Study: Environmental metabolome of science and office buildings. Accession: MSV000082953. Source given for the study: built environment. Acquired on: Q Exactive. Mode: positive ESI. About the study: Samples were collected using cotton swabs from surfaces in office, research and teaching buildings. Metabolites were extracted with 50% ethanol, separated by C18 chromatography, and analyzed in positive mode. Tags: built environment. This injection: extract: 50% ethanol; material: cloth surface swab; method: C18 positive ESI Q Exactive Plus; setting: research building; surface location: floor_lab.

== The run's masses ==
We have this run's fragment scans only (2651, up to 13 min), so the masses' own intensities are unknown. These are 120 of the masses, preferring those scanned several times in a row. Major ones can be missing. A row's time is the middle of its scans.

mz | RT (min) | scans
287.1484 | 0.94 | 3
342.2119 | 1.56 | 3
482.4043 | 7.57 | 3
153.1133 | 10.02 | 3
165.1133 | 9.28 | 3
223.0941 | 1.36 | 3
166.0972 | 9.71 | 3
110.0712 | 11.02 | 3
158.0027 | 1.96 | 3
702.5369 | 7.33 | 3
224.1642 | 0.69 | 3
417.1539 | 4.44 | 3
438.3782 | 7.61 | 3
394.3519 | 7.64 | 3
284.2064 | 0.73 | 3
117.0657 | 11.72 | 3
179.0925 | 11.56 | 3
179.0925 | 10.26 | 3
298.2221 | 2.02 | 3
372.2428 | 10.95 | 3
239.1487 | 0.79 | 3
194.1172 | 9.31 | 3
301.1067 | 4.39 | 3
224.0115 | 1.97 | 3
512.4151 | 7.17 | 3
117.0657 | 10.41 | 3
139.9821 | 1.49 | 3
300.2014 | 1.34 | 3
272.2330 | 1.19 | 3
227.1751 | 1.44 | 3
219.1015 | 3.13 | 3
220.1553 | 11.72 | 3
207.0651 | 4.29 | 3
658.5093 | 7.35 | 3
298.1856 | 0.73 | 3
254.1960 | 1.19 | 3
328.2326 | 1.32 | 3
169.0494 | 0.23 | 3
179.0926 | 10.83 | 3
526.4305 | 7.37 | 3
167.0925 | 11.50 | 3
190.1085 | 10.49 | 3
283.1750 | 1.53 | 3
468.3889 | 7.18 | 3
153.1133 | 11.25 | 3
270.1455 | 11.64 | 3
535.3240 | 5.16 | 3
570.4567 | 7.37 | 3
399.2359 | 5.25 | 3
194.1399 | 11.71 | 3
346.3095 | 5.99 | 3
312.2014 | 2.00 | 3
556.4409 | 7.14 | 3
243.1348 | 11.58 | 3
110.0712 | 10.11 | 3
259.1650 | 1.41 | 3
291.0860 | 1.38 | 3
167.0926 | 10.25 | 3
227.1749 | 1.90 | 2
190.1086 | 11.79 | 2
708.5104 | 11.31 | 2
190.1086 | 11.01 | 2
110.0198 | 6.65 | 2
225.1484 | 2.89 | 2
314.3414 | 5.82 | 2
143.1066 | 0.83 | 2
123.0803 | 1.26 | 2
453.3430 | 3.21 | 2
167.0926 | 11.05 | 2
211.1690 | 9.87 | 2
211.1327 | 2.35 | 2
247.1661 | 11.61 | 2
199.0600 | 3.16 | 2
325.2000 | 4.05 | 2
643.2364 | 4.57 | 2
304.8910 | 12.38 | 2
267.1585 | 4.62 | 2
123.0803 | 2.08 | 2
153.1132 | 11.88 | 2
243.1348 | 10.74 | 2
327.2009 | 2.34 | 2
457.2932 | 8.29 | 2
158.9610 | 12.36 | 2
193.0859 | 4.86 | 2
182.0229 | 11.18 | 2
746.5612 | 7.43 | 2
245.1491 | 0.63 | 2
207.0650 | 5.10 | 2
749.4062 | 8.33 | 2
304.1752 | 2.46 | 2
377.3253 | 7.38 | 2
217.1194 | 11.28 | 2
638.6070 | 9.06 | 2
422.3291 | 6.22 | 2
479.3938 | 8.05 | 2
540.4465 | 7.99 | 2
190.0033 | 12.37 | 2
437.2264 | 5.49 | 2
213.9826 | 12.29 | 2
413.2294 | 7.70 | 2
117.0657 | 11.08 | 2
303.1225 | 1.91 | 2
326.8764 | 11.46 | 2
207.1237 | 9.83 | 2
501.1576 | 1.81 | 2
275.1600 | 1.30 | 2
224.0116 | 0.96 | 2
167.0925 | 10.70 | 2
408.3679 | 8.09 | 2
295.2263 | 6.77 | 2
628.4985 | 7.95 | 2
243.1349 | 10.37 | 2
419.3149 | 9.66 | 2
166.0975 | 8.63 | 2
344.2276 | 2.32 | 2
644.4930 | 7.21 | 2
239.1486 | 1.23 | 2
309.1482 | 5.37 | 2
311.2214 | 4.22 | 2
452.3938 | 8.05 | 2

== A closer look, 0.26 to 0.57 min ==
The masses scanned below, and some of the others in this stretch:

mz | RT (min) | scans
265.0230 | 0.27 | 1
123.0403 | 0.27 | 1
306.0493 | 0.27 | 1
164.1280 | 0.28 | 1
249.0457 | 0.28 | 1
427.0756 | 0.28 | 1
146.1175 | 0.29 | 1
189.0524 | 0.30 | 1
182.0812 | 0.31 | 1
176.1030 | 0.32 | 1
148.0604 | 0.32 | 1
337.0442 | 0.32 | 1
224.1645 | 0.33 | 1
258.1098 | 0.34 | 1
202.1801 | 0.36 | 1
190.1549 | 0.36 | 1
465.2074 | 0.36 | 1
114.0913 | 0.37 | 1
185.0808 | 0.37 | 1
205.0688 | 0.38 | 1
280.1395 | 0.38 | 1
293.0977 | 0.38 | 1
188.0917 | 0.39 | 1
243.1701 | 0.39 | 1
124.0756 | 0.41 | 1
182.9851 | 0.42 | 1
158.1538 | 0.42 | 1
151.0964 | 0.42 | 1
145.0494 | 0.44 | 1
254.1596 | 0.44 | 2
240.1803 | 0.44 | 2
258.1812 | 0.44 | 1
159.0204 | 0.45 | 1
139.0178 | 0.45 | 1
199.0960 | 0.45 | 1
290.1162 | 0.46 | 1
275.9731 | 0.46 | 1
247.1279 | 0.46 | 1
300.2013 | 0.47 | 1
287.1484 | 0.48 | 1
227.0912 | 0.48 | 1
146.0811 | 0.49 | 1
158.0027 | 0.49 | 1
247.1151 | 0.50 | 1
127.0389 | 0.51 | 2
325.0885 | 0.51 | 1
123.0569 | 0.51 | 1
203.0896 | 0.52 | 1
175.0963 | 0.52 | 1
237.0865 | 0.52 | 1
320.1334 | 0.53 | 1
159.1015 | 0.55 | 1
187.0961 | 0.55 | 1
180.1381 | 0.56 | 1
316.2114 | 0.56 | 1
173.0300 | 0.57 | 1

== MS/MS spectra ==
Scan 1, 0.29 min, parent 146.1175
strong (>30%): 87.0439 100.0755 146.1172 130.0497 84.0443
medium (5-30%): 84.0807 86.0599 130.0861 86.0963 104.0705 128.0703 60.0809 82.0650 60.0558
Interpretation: Ion formula C7H16NO2+; adduct and structure open.
Assigned peaks: 60.0809: C3H10N+ (loss of C4H6O2) | 82.0650: C5H8N+ | 84.0443: C4H6NO+ | 84.0807: C5H10N+ (loss of C2H6O2) | 86.0599: C4H8NO+ (loss of C3H8O) | 86.0963: C5H12N+ (loss of C2H4O2) | 87.0439: C4H7O2+ (loss of C3H9N) | 100.0755: C5H10NO+ (loss of C2H6O) | 104.0705: C4H10NO2+ (loss of C3H6) | 130.0861: C6H12NO2+ (loss of CH4) | 146.1172: C7H16NO2+ precursor

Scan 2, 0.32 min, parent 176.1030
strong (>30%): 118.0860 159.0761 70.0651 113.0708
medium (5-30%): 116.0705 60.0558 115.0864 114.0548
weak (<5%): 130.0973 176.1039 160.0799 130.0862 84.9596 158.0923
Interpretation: Level 3: C6H13N3O3 | [M+H]+ | Citrulline or isomer | NC(=O)NCCCC(N)C(=O)O.
Assigned peaks: 70.0651: C4H8N+ | 113.0708: C5H9N2O+ (loss of CH5NO2) | 114.0548: C5H8NO2+ (loss of CH6N2O) | 115.0864: C5H11N2O+ (loss of CH3NO2) | 116.0705: C5H10NO2+ (loss of CH4N2O) | 118.0860: C5H12NO2+ (loss of CH2N2O) | 130.0973: C5H12N3O+ (loss of CH2O2) | 159.0761: C6H11N2O3+ (loss of NH3) | 176.1039: C6H14N3O3+ precursor

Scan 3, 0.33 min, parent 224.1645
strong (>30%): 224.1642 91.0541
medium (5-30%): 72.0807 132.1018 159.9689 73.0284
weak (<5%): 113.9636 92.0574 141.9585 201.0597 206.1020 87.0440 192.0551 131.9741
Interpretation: C13H22NO2+; most likely C13H21NO2 as [M+H]+. No structure assigned.
Assigned peaks: 72.0807: C4H10N+ | 73.0284: C3H5O2+ | 87.0440: C4H7O2+ | 91.0541: C7H7+ | 132.1018: C6H14NO2+ (loss of C7H8) | 224.1642: C13H22NO2+ precursor

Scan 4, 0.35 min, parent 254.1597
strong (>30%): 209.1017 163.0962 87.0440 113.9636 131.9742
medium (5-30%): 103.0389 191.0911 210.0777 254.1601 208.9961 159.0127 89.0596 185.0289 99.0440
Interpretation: C10H24NO6+; most likely C10H20O6 as [M+NH4]+. No structure assigned.
Assigned peaks: 87.0440: C4H7O2+ | 89.0596: C4H9O2+ | 99.0440: C5H7O2+ | 103.0389: C4H7O3+ | 163.0962: C7H15O4+ (loss of C3H9NO2) | 191.0911: C8H15O5+ | 209.1017: C8H17O6+ (loss of C2H7N) | 254.1601: C10H24NO6+ precursor

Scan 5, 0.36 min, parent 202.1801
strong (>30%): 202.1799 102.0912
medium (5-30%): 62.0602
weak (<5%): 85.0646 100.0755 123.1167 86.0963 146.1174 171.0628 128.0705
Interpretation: C11H23NO2, seen as [M+H]+. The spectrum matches 4-Hydroxy-1-(2-hydroxyethyl)-2,2,6,6-tetramethylpiperidine, C(O)CN1C(C)(C)CC(O)CC1(C)C (MSI level 2). A positional isomer or stereoisomer could give the same spectrum.
Assigned peaks: 62.0602: C2H8NO+ | 85.0646: C5H9O+ | 102.0912: C5H12NO+ | 123.1167: C9H15+ | 146.1174: C7H16NO2+ (loss of C4H8) | 202.1799: C11H24NO2+ precursor

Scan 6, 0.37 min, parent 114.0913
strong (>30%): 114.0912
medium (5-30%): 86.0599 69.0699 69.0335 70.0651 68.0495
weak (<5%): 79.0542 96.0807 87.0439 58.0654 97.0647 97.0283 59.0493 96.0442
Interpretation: Ion formula C6H12NO+; adduct and structure open.
Assigned peaks: 58.0654: C3H8N+ (loss of C3H4O) | 59.0493: C3H7O+ (loss of C3H5N) | 68.0495: C4H6N+ (loss of C2H6O) | 69.0335: C4H5O+ (loss of C2H7N) | 69.0699: C5H9+ (loss of CH3NO) | 70.0651: C4H8N+ (loss of C2H4O) | 79.0542: C6H7+ (loss of H2O + NH3) | 86.0599: C4H8NO+ (loss of C2H4) | 96.0807: C6H10N+ (loss of H2O) | 97.0647: C6H9O+ (loss of NH3) | 114.0912: C6H12NO+ precursor

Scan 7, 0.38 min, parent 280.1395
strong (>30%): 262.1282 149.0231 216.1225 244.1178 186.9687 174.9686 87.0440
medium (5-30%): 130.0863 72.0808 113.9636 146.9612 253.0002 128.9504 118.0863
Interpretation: Best ion formula, uncertain: C11H22NO7+. A better scan would help confirm this.
Assigned peaks: 72.0808: C4H10N+ | 87.0440: C4H7O2+ | 118.0863: C5H12NO2+ | 130.0863: C6H12NO2+ | 149.0231: C8H5O3+ | 216.1225: C10H18NO4+ (loss of CH2O2 + H2O) | 244.1178: C11H18NO5+ (loss of 2 H2O) | 262.1282: C11H20NO6+ (loss of H2O)
Chance of each structure for C11H21NO7 [M+H]+: CC(C)C(NCC(=O)C(O)C(O)C(O)CO)C(=O)O, p=0.11 | N-(1-deoxy-fructopyranos-1-yl)-valine betaine, CC(C)C(NCC1(O)OCC(O)C(O)C1O)C(=O)O, p=0.11 | N-(1-Deoxy-1-fructosyl)valine, CC(C)C(NCC1(O)OC(CO)C(O)C1O)C(=O)O, p=0.10 | Fructosyl valine, CC(C)C(NC1(CO)OC(CO)C(O)C1O)C(=O)O, p=0.03 | other, p=0.65

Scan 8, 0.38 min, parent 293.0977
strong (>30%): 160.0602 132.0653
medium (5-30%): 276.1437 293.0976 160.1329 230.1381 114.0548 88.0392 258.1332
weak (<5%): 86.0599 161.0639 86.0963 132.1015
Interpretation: [M+H]+ of EDTA (C10H16N2O8); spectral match. OC(=O)CN(CCN(CC(=O)O)CC(=O)O)CC(=O)O A positional isomer or stereoisomer could give the same spectrum.
Assigned peaks: 86.0599: C4H8NO+ | 88.0392: C3H6NO2+ | 114.0548: C5H8NO2+ | 132.0653: C5H10NO3+ | 132.1015: C6H14NO2+ | 160.0602: C6H10NO4+ | 293.0976: C10H17N2O8+ precursor

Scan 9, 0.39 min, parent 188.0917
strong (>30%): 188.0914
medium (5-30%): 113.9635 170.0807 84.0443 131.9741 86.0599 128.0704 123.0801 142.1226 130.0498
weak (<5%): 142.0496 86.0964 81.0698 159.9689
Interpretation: C8H14NO4+; most likely C8H13NO4 as [M+H]+. No structure assigned. A better scan would help confirm this.
Assigned peaks: 81.0698: C6H9+ | 84.0443: C4H6NO+ | 86.0599: C4H8NO+ | 86.0964: C5H12N+ | 128.0704: C6H10NO2+ (loss of C2H4O2) | 130.0498: C5H8NO3+ (loss of C3H6O) | 142.0496: C6H8NO3+ (loss of C2H6O) | 170.0807: C8H12NO3+ (loss of H2O) | 188.0914: C8H14NO4+ precursor

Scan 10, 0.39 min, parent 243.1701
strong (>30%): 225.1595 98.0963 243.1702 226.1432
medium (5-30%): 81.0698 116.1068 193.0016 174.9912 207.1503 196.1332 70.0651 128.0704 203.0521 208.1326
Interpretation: Ion formula C12H23N2O3+; adduct and structure open.
Assigned peaks: 70.0651: C4H8N+ | 81.0698: C6H9+ | 98.0963: C6H12N+ | 116.1068: C6H14NO+ | 128.0704: C6H10NO2+ | 196.1332: C11H18NO2+ (loss of CH5NO) | 208.1326: C12H18NO2+ (loss of H2O + NH3) | 225.1595: C12H21N2O2+ (loss of H2O) | 226.1432: C12H20NO3+ (loss of NH3) | 243.1702: C12H23N2O3+ precursor

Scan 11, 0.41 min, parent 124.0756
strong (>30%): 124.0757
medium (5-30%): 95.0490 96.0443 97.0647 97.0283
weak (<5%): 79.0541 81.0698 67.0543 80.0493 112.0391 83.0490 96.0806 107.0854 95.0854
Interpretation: Ion formula C7H10NO+; adduct and structure open.
Assigned peaks: 67.0543: C5H7+ (loss of C2H3NO) | 79.0541: C6H7+ (loss of CH3NO) | 80.0493: C5H6N+ (loss of C2H4O) | 81.0698: C6H9+ (loss of HNCO) | 83.0490: C5H7O+ (loss of C2H3N) | 95.0490: C6H7O+ (loss of CH3N) | 96.0443: C5H6NO+ (loss of C2H4) | 96.0806: C6H10N+ (loss of CO) | 97.0647: C6H9O+ (loss of HCN) | 124.0757: C7H10NO+ precursor

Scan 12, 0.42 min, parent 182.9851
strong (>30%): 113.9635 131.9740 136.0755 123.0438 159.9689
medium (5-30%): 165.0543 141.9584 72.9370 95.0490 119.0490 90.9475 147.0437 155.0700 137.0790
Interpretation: Reads as iron adduct ion (FeC5H7N2O2+).

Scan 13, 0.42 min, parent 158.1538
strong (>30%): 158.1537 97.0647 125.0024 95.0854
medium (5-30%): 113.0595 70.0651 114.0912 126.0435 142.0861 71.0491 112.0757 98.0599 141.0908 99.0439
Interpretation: C9H20NO+; most likely C9H19NO as [M+H]+. No structure assigned.

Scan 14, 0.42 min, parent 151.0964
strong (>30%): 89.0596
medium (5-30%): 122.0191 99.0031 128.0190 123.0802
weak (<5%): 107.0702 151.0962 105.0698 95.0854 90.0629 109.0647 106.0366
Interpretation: Likely Triethylene glycol, OCCOCCOCCO (C6H14O4, [M+H]+). Class: Organooxygen compounds.
Assigned peaks: 89.0596: C4H9O2+ (loss of C2H6O2) | 107.0702: C4H11O3+ (loss of C2H4O) | 151.0962: C6H15O4+ precursor
Chance of each structure for C6H14O4 [M+H]+: Triethylene glycol, OCCOCCOCCO, p=0.78 | other, p=0.22

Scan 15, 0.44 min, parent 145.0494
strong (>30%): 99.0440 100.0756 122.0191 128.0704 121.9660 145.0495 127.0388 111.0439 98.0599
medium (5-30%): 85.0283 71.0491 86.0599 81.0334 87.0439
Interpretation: Ion formula C6H9O4+; adduct and structure open. Some main peaks are unassigned, so the spectrum may be mixed.

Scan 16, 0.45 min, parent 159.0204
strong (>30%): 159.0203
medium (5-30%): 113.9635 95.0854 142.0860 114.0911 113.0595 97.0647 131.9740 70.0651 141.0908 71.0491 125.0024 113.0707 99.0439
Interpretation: Mass differences fit C2H7N to 113.9635. By mass alone: 99.0439 C5H7O2+, 71.0491 C4H7O+. Formula: undetermined. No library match.

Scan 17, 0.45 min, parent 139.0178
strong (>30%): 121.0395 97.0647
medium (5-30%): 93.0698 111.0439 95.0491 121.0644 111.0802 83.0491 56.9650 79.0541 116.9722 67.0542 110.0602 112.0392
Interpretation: Formula: undetermined. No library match.

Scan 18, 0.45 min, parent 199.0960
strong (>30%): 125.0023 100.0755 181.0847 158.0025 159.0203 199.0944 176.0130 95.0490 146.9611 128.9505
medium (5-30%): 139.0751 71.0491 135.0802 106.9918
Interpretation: Ion formula C10H15O4+; adduct and structure open. A better scan would help confirm this.

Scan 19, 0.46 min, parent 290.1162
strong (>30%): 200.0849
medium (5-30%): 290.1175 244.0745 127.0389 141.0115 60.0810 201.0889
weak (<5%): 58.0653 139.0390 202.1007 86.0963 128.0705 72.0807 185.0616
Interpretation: Mass differences fit C2H6O to 244.0745. By mass alone: 127.0389 C6H7O3+, 60.0810 C3H10N+. Formula candidates: C11H20N3O4S+ 0.33. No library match.

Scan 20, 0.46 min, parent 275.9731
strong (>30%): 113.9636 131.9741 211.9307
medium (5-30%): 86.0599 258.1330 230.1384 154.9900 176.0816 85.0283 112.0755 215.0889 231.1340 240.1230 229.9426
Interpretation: Reads as iron adduct ion (FeC6H10N3O4S+).

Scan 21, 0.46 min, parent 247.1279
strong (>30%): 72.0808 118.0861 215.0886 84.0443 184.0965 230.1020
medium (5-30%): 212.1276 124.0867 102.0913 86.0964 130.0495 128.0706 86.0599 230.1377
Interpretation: C10H19N2O5+; most likely C10H18N2O5 as [M+H]+. No structure assigned. A better scan would help confirm this.
Assigned peaks: 72.0808: C4H10N+ | 84.0443: C4H6NO+ | 86.0599: C4H8NO+ | 86.0964: C5H12N+ | 102.0913: C5H12NO+ | 118.0861: C5H12NO2+ | 128.0706: C6H10NO2+ | 130.0495: C5H8NO3+ | 184.0965: C9H14NO3+ (loss of CH5NO2) | 230.1020: C10H16NO5+ (loss of NH3)
Chance of each structure for C10H18N2O5 [M+H]+: gamma-glutamylvaline, CC(C)C(NC(=O)CCC(N)C(=O)O)C(=O)O, p=0.17 | 2-amino-5-[[(1S)-1-carboxybutyl]amino]-5-oxopentanoic acid, CCCC(NC(=O)CCC(N)C(=O)O)C(=O)O, p=0.10 | H-glu-val-oh, CC(C)C(NC(=O)C(N)CCC(=O)O)C(=O)O, p=0.04 | other, p=0.69

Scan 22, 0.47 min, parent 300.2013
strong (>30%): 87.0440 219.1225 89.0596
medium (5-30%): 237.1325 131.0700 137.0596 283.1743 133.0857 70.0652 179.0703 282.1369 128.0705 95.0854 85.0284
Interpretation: [M+NH4]+ of C12H26O7; best candidate, uncertain: Hexaethylene glycol, OCCOCCOCCOCCOCCOCCO.
Assigned peaks: 85.0284: C4H5O2+ | 87.0440: C4H7O2+ | 89.0596: C4H9O2+ | 95.0854: C7H11+ | 131.0700: C6H11O3+ | 133.0857: C6H13O3+ | 137.0596: C8H9O2+ | 219.1225: C10H19O5+ | 237.1325: C10H21O6+ | 283.1743: C12H27O7+ (loss of NH3)
Chance of each structure for C12H26O7 [M+NH4]+: Hexaethylene glycol, OCCOCCOCCOCCOCCOCCO, p=0.58 | other, p=0.42

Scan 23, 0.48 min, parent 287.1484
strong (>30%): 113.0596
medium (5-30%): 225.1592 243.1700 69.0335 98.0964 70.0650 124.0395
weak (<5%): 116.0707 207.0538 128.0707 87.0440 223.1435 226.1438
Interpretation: C14H23O6+; most likely C14H22O6 as [M+H]+. No structure assigned.
Assigned peaks: 69.0335: C4H5O+ | 113.0596: C6H9O2+
Chance of each structure for C14H22O6 [M+H]+: C=C(C)C(=O)OCCOCCOCCOC(=O)C(=C)C, p=0.44 | other, p=0.56

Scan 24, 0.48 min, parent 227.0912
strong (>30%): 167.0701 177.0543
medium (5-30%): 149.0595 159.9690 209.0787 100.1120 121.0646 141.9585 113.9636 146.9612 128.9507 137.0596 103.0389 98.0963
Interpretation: C11H15O5+; most likely C11H14O5 as [M+H]+. No structure assigned.
Assigned peaks: 103.0389: C4H7O3+ | 121.0646: C8H9O+ | 137.0596: C8H9O2+ (loss of C3H6O3) | 149.0595: C9H9O2+ (loss of C2H6O3) | 167.0701: C9H11O3+ (loss of C2H4O2) | 177.0543: C10H9O3+

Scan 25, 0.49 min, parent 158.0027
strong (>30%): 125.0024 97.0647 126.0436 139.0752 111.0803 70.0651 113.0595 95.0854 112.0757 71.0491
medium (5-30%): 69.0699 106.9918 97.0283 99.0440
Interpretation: By mass alone: 97.0283 C5H5O2+. Formula: undetermined. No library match.

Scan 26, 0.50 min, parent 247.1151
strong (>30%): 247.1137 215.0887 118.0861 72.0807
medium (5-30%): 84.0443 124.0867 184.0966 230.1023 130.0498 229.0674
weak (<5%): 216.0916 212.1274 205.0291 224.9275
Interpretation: Best ion formula, uncertain: C9H20NaO6+.

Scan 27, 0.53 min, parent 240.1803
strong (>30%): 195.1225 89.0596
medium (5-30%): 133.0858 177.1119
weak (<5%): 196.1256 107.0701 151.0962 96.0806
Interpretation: Likely 3,6,9,12-Tetraoxatetradecan-1-ol, CCOCCOCCOCCOCCO (C10H22O5, [M+NH4]+).
Assigned peaks: 89.0596: C4H9O2+ | 107.0701: C4H11O3+ | 177.1119: C8H17O4+ | 195.1225: C8H19O5+ (loss of C2H7N)
Chance of each structure for C10H22O5 [M+NH4]+: 3,6,9,12-Tetraoxatetradecan-1-ol, CCOCCOCCOCCOCCO, p=0.73 | other, p=0.27

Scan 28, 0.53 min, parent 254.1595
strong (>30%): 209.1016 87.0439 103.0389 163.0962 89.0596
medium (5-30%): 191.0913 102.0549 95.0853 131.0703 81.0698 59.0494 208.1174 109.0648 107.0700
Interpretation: C10H24NO6+; most likely C10H20O6 as [M+NH4]+. No structure assigned.
Assigned peaks: 59.0494: C3H7O+ | 81.0698: C6H9+ | 87.0439: C4H7O2+ | 89.0596: C4H9O2+ | 95.0853: C7H11+ | 103.0389: C4H7O3+ | 107.0700: C4H11O3+ | 109.0648: C7H9O+ | 131.0703: C6H11O3+ | 163.0962: C7H15O4+ (loss of C3H9NO2) | 191.0913: C8H15O5+ | 208.1174: C8H18NO5+ (loss of C2H6O) | 209.1016: C8H17O6+ (loss of C2H7N)

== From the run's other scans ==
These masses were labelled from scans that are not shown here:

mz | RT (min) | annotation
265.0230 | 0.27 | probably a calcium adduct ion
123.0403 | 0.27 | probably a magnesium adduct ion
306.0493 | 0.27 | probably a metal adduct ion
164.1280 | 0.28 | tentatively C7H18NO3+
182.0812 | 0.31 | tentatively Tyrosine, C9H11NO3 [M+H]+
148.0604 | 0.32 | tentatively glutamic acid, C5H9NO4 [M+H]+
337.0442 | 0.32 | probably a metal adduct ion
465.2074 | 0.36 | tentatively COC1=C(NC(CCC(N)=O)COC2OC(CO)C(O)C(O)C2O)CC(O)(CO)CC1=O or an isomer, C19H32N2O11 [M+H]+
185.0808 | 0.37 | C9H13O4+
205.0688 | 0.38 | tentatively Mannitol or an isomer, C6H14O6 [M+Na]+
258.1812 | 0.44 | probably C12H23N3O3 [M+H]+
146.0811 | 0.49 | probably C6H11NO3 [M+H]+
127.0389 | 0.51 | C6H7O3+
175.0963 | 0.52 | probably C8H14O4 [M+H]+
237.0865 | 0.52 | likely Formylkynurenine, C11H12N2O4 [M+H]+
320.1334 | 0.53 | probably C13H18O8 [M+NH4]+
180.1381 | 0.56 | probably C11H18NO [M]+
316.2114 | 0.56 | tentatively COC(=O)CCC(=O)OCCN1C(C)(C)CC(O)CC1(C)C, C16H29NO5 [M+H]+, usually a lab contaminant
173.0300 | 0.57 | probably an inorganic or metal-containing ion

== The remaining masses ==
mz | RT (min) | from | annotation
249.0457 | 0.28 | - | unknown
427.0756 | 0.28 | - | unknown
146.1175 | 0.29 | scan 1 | C7H16NO2+
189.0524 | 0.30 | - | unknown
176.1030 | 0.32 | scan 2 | tentatively Citrulline or an isomer, C6H13N3O3 [M+H]+
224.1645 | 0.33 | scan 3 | probably C13H21NO2 [M+H]+
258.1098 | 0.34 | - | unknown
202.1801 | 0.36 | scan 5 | putatively 4-Hydroxy-1-(2-hydroxyethyl)-2,2,6,6-tetramethylpiperidine, C11H23NO2 [M+H]+, usually a lab contaminant
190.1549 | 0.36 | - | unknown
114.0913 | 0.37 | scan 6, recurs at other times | C6H12NO+ (perhaps background, or a peak's tail)
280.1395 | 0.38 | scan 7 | tentatively C11H22NO7+
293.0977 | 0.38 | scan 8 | putatively EDTA, C10H16N2O8 [M+H]+, usually a lab contaminant
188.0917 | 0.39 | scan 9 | probably C8H13NO4 [M+H]+
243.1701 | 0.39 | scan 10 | C12H23N2O3+
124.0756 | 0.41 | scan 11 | C7H10NO+
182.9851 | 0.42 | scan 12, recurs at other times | probably an iron adduct ion (perhaps background, or a peak's tail)
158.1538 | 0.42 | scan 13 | probably C9H19NO [M+H]+
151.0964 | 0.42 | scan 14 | likely Triethylene glycol, C6H14O4 [M+H]+, usually a lab contaminant
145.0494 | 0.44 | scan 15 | probably C6H9O4+ (the spectrum may be mixed)
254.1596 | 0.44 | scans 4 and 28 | probably C10H20O6 [M+NH4]+
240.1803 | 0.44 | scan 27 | likely 3,6,9,12-Tetraoxatetradecan-1-ol, C10H22O5 [M+NH4]+, usually a lab contaminant
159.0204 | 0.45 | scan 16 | unknown
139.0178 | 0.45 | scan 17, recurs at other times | unknown (perhaps background, or a peak's tail)
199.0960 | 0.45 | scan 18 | probably C10H15O4+
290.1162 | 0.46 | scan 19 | unknown
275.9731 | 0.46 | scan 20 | probably an iron adduct ion
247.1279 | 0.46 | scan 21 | probably C10H18N2O5 [M+H]+
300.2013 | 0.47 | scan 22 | tentatively Hexaethylene glycol, C12H26O7 [M+NH4]+, usually a lab contaminant
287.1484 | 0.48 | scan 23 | probably C14H22O6 [M+H]+
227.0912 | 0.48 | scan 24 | probably C11H14O5 [M+H]+
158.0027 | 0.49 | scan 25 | unknown
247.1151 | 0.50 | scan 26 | tentatively C9H20NaO6+
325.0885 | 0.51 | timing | probably [M+Na]+ of the molecule that gives 320.1334 (C13H18O8)
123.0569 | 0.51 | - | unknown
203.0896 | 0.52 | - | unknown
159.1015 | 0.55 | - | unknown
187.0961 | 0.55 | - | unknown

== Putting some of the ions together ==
- At 0.53 min, 2 masses probably come from one molecule, C13H18O8: 320.1334 [M+NH4]+ and 325.0885 [M+Na]+.